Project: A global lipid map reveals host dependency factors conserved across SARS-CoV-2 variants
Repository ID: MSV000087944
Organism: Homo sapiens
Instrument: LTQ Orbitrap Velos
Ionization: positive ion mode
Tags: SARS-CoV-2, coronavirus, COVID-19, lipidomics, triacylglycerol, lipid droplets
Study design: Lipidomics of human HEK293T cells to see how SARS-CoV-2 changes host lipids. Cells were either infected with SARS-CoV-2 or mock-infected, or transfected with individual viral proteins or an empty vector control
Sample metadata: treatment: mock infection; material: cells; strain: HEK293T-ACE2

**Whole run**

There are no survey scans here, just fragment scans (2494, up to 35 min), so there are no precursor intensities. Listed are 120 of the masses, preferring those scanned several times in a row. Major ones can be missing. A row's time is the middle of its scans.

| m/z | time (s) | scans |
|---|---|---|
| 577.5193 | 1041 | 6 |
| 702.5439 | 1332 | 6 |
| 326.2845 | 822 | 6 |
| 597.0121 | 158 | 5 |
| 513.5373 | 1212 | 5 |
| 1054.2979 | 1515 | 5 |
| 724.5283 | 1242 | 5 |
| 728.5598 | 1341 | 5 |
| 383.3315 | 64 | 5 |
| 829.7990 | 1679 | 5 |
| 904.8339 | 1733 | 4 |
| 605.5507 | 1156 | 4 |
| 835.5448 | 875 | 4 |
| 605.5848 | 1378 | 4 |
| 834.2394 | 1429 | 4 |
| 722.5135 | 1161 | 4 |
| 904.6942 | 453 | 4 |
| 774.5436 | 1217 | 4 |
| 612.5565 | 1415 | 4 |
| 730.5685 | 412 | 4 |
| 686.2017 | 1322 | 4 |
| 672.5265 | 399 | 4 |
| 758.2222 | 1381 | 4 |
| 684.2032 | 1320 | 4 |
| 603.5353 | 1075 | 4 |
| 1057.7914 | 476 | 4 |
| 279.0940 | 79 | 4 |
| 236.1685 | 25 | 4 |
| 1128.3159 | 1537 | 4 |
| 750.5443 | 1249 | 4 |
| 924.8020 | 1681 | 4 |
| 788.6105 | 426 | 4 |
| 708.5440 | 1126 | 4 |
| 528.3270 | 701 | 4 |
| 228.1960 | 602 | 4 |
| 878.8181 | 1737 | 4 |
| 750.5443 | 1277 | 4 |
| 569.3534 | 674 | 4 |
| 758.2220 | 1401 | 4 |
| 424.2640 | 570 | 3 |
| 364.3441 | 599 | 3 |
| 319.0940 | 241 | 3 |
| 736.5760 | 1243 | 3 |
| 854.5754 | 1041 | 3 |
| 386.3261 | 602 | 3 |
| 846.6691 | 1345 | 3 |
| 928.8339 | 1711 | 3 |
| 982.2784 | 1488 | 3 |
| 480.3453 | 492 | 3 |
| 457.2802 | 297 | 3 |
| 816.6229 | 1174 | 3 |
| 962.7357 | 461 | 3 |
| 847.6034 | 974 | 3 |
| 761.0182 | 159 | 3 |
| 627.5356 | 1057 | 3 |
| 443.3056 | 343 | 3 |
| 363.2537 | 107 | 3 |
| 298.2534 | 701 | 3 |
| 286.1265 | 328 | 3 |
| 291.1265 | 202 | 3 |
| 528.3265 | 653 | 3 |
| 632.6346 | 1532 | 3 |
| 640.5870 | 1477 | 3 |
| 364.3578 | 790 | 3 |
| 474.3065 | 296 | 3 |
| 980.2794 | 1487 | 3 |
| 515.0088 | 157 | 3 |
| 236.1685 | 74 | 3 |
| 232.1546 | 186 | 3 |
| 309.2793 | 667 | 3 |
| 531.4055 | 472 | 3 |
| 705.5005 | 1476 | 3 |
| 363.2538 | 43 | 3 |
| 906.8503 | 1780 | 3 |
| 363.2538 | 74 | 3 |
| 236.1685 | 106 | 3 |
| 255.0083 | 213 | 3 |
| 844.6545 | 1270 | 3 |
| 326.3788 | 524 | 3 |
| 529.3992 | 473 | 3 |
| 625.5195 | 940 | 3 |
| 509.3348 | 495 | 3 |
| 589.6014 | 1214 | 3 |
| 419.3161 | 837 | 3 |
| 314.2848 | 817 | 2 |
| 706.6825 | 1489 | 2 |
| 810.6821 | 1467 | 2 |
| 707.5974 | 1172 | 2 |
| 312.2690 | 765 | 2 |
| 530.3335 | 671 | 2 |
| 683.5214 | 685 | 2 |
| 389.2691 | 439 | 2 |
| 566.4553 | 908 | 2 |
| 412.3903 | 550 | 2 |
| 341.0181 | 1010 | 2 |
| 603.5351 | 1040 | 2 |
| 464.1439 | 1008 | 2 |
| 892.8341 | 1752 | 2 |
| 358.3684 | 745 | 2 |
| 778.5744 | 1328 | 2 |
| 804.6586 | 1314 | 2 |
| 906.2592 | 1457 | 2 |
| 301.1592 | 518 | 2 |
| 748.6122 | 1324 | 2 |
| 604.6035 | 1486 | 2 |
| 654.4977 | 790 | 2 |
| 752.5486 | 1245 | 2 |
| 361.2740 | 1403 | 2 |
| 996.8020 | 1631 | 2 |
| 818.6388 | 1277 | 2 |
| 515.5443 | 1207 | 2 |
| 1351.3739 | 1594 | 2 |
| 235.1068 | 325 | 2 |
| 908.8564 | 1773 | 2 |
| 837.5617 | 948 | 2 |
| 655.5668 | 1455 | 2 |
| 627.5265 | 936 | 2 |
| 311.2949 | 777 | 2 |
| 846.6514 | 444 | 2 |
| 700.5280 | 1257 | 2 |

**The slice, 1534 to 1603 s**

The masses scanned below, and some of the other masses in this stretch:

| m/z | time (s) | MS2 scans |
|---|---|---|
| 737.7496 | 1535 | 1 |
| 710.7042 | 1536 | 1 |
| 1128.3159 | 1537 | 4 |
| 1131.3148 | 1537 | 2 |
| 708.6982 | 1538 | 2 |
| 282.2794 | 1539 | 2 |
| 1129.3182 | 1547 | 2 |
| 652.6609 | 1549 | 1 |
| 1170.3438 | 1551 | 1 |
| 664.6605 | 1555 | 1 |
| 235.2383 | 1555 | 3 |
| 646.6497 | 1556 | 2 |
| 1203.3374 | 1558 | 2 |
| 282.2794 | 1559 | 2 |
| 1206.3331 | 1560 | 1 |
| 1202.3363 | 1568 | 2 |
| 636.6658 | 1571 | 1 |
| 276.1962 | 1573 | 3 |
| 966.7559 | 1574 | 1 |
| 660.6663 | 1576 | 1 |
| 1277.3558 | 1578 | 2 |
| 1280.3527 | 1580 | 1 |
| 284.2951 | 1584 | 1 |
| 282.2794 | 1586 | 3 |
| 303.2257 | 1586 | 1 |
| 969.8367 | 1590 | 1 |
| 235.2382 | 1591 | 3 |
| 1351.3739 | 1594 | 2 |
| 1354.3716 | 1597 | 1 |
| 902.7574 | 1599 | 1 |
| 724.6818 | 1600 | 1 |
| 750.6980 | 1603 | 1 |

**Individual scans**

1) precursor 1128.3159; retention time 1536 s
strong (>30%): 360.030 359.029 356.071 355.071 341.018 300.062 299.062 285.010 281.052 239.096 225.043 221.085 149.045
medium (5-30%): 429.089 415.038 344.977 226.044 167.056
Small ions: 149.045 C5H9O5+.

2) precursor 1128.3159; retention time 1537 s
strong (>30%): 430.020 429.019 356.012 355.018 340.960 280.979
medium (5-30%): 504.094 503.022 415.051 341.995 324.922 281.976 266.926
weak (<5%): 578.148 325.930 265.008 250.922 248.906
Likely siloxane background ion. A better scan would help confirm this.

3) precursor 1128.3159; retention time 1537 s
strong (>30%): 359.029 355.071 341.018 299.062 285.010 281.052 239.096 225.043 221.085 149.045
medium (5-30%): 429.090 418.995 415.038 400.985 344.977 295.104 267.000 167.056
Small ions: 149.045 C5H9O5+.

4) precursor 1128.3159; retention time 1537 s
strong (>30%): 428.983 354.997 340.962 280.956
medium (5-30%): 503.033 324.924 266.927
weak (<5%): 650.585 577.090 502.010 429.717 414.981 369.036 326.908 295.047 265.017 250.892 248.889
Likely siloxane background ion. A better scan would help confirm this.

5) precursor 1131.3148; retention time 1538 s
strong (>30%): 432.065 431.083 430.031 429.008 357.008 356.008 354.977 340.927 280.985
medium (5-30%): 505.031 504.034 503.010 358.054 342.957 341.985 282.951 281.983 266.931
Likely siloxane background ion. A better scan would help confirm this.

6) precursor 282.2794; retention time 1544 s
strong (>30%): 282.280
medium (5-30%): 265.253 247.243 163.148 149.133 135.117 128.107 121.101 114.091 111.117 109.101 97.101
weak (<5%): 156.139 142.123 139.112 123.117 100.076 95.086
Lipid FA 18:1 amide (C18H35NO, [M+H]+), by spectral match. Double-bond position and branching are not determined.
Peak formulas, by exact mass:
95.086 C7H11+
97.101 C7H13+
100.076 C5H10NO+
109.101 C8H13+
111.117 C8H15+
114.091 C6H12NO+
121.101 C9H13+
123.117 C9H15+
128.107 C7H14NO+
135.117 C10H15+
139.112 C9H15O+
142.123 C8H16NO+
149.133 C11H17+
156.139 C9H18NO+
247.243 C18H31+
265.253 C18H33O+
282.280 precursor

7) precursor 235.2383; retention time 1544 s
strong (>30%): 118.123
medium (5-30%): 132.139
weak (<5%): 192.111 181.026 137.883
The ion is C12H31N2O2+. A better scan would help confirm this.
Peak formulas, by exact mass:
118.123 C6H16NO+
132.139 C7H18NO+

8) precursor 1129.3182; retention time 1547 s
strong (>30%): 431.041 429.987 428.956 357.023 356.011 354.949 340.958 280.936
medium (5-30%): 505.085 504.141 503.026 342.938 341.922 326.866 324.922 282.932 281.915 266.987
Likely siloxane background ion. A better scan would help confirm this.

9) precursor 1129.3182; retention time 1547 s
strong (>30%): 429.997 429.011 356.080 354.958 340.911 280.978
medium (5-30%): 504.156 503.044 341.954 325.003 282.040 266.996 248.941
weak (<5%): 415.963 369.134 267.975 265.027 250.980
Likely siloxane background ion. A better scan would help confirm this.

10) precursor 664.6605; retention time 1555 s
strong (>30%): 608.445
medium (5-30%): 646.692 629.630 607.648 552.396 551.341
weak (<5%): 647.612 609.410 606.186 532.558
Ion formula probably C43H86NO3+. A better scan would help confirm this. Much of the strong signal is not assigned to this ion.

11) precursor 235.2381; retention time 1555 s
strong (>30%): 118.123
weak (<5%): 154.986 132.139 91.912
Ion formula probably C12H31N2O2+.
Peak formulas, by exact mass:
118.123 C6H16NO+
132.139 C7H18NO+

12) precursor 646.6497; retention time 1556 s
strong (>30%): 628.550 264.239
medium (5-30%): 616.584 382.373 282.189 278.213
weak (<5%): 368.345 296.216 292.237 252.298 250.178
The ion is C43H84NO2+. A better scan would help confirm this. Much of the strong signal is not assigned to this ion.

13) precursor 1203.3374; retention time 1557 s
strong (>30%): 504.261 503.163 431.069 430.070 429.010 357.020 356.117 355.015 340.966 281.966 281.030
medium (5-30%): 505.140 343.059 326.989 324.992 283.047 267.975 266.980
Likely siloxane background ion. A better scan would help confirm this.

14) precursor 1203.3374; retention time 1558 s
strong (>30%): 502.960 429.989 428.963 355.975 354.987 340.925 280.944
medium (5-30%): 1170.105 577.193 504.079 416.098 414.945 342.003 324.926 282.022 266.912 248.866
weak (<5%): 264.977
Likely siloxane background ion. A better scan would help confirm this.

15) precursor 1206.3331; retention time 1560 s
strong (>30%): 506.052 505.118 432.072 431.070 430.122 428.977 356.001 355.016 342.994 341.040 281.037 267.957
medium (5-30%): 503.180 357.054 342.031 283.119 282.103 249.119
Likely siloxane background ion. A better scan would help confirm this.

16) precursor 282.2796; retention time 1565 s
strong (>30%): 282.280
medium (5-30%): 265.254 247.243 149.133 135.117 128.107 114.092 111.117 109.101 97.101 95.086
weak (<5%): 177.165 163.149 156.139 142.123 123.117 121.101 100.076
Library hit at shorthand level: FA 18:1 amide | C18H35NO | [M+H]+. (fatty acid amide).
Peak formulas, by exact mass:
95.086 C7H11+
97.101 C7H13+
100.076 C5H10NO+
109.101 C8H13+
111.117 C8H15+
114.092 C6H12NO+
121.101 C9H13+
123.117 C9H15+
128.107 C7H14NO+
135.117 C10H15+
142.123 C8H16NO+
149.133 C11H17+
156.139 C9H18NO+
247.243 C18H31+
265.254 C18H33O+
282.280 precursor

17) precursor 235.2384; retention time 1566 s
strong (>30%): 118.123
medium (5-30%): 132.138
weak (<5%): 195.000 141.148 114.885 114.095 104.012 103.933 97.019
Ion formula probably C12H31N2O2+.
Peak formulas, by exact mass:
118.123 C6H16NO+
132.138 C7H18NO+

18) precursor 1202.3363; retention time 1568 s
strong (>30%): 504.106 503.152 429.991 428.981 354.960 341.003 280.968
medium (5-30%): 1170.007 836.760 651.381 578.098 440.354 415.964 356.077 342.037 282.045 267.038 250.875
Likely siloxane background ion. A better scan would help confirm this.

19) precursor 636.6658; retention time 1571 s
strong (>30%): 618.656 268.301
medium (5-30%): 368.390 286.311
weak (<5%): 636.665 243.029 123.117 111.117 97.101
Tentatively N-[(2S,3R)-3-hydroxyoctadecan-2-yl]tetracosanamide, CCCCCCCCCCCCCCCCCCCCCCCC(=O)NC(C)C(O)CCCCCCCCCCCCCCC or a related isomer (C42H85NO2, [M+H]+).
Peak formulas, by exact mass:
268.301 C18H38N+
286.311 C18H40NO+
368.390 C24H50NO+
618.656 C42H84NO+
636.665 precursor

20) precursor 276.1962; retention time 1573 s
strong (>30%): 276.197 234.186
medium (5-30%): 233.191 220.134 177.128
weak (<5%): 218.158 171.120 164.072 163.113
The ion is C17H26NO2+.
Peak formulas, by exact mass:
163.113 C11H15O+
177.128 C12H17O+
220.134 C13H18NO2+
233.191 C16H25O+
234.186 C15H24NO+
276.197 precursor

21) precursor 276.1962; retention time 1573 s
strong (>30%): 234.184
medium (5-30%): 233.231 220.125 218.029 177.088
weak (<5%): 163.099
The ion is C17H26NO2+. A better scan would help confirm this.

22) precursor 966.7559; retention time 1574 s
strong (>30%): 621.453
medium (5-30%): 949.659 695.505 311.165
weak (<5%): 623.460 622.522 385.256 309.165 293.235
Ion formula probably C63H100NO6+.
Peak formulas, by exact mass:
311.165 C20H23O3+
621.453 C40H61O5+
695.505 C47H67O4+

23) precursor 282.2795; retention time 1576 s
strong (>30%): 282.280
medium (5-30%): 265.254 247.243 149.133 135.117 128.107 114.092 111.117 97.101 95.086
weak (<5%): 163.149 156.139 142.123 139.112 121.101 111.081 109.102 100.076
The ion is C18H36NO+. Likely class: Fatty Acyls.
Peak formulas, by exact mass:
95.086 C7H11+
97.101 C7H13+
100.076 C5H10NO+
109.102 C8H13+
111.081 C7H11O+
111.117 C8H15+
114.092 C6H12NO+
121.101 C9H13+
128.107 C7H14NO+
135.117 C10H15+
139.112 C9H15O+
142.123 C8H16NO+
149.133 C11H17+
156.139 C9H18NO+
247.243 C18H31+
265.254 C18H33O+
282.280 precursor

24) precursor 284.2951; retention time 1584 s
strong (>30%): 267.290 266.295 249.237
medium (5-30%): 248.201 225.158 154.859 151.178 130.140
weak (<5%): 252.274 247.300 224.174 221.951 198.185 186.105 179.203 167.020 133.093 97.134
Ion formula probably C18H38NO+.

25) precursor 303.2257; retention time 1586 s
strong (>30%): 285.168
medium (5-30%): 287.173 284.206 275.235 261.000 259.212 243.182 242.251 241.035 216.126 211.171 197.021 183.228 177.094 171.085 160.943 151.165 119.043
Ion formula probably C13H32N2NaO4+. This ion alone may not settle the call. Much of the strong signal is not assigned to this ion.

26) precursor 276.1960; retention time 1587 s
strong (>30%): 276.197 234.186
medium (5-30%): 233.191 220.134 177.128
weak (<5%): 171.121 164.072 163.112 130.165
The ion is C17H26NO2+.
Peak formulas, by exact mass:
177.128 C12H17O+
220.134 C13H18NO2+
233.191 C16H25O+
234.186 C15H24NO+
276.197 precursor

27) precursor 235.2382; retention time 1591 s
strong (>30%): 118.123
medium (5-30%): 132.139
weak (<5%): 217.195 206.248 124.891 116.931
The ion is C12H31N2O2+.
Peak formulas, by exact mass:
118.123 C6H16NO+
132.139 C7H18NO+

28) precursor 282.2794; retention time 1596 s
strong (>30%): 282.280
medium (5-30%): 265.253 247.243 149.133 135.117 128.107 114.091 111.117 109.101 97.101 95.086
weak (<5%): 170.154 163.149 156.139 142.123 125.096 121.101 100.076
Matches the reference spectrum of FA 18:1 amide: C18H35NO, ion [M+H]+. (fatty acid amide).
Peak formulas, by exact mass:
95.086 C7H11+
97.101 C7H13+
100.076 C5H10NO+
109.101 C8H13+
111.117 C8H15+
114.091 C6H12NO+
121.101 C9H13+
125.096 C8H13O+
128.107 C7H14NO+
135.117 C10H15+
142.123 C8H16NO+
149.133 C11H17+
156.139 C9H18NO+
170.154 C10H20NO+
247.243 C18H31+
265.253 C18H33O+
282.280 precursor

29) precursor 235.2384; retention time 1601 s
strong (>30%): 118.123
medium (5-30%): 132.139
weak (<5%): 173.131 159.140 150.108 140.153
Ion formula probably C12H31N2O2+.
Peak formulas, by exact mass:
118.123 C6H16NO+
132.139 C7H18NO+

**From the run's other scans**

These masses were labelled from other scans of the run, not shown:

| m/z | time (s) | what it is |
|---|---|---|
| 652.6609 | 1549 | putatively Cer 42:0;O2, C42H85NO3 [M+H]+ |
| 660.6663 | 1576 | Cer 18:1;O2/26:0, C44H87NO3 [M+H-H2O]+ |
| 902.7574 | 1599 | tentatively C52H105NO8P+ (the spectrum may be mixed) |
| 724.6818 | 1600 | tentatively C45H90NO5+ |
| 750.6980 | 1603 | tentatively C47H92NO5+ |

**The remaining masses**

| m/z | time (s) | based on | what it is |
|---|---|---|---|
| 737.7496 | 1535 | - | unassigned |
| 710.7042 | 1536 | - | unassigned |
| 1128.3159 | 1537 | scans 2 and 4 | probably a siloxane background ion |
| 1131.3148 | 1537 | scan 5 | probably a siloxane background ion |
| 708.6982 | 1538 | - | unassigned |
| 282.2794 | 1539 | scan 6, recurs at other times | putatively FA 18:1 amide, C18H35NO [M+H]+, usually a lab contaminant (perhaps background, or a peak's tail) |
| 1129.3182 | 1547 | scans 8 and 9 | probably a siloxane background ion |
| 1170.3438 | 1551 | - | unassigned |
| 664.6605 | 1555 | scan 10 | tentatively C43H86NO3+ (the spectrum may be mixed) |
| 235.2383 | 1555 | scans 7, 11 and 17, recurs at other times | probably C12H31N2O2+ (perhaps background, or a peak's tail) |
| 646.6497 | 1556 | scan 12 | probably C43H84NO2+ (the spectrum may be mixed) |
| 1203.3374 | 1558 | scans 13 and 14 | probably a siloxane background ion |
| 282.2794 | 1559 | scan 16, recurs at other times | putatively FA 18:1 amide, C18H35NO [M+H]+, usually a lab contaminant (perhaps background, or a peak's tail) |
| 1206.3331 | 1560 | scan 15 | probably a siloxane background ion |
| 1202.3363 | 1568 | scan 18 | probably a siloxane background ion |
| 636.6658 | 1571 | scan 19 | tentatively N-[(2S,3R)-3-hydroxyoctadecan-2-yl]tetracosanamide or an isomer, C42H85NO2 [M+H]+ |
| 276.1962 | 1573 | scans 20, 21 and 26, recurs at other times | C17H26NO2+ (perhaps background, or a peak's tail) |
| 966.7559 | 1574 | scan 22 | tentatively C63H100NO6+ |
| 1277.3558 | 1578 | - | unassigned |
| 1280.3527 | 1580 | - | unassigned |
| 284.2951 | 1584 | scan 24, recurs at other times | tentatively C18H38NO+ (perhaps background, or a peak's tail) |
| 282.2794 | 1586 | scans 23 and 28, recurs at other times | putatively FA 18:1 amide, C18H35NO [M+H]+, usually a lab contaminant (perhaps background, or a peak's tail) |
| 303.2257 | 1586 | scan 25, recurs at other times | tentatively C13H32N2NaO4+ (the spectrum may be mixed) (perhaps background, or a peak's tail) |
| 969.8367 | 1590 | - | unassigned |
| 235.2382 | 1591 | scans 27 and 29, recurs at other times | C12H31N2O2+ (perhaps background, or a peak's tail) |
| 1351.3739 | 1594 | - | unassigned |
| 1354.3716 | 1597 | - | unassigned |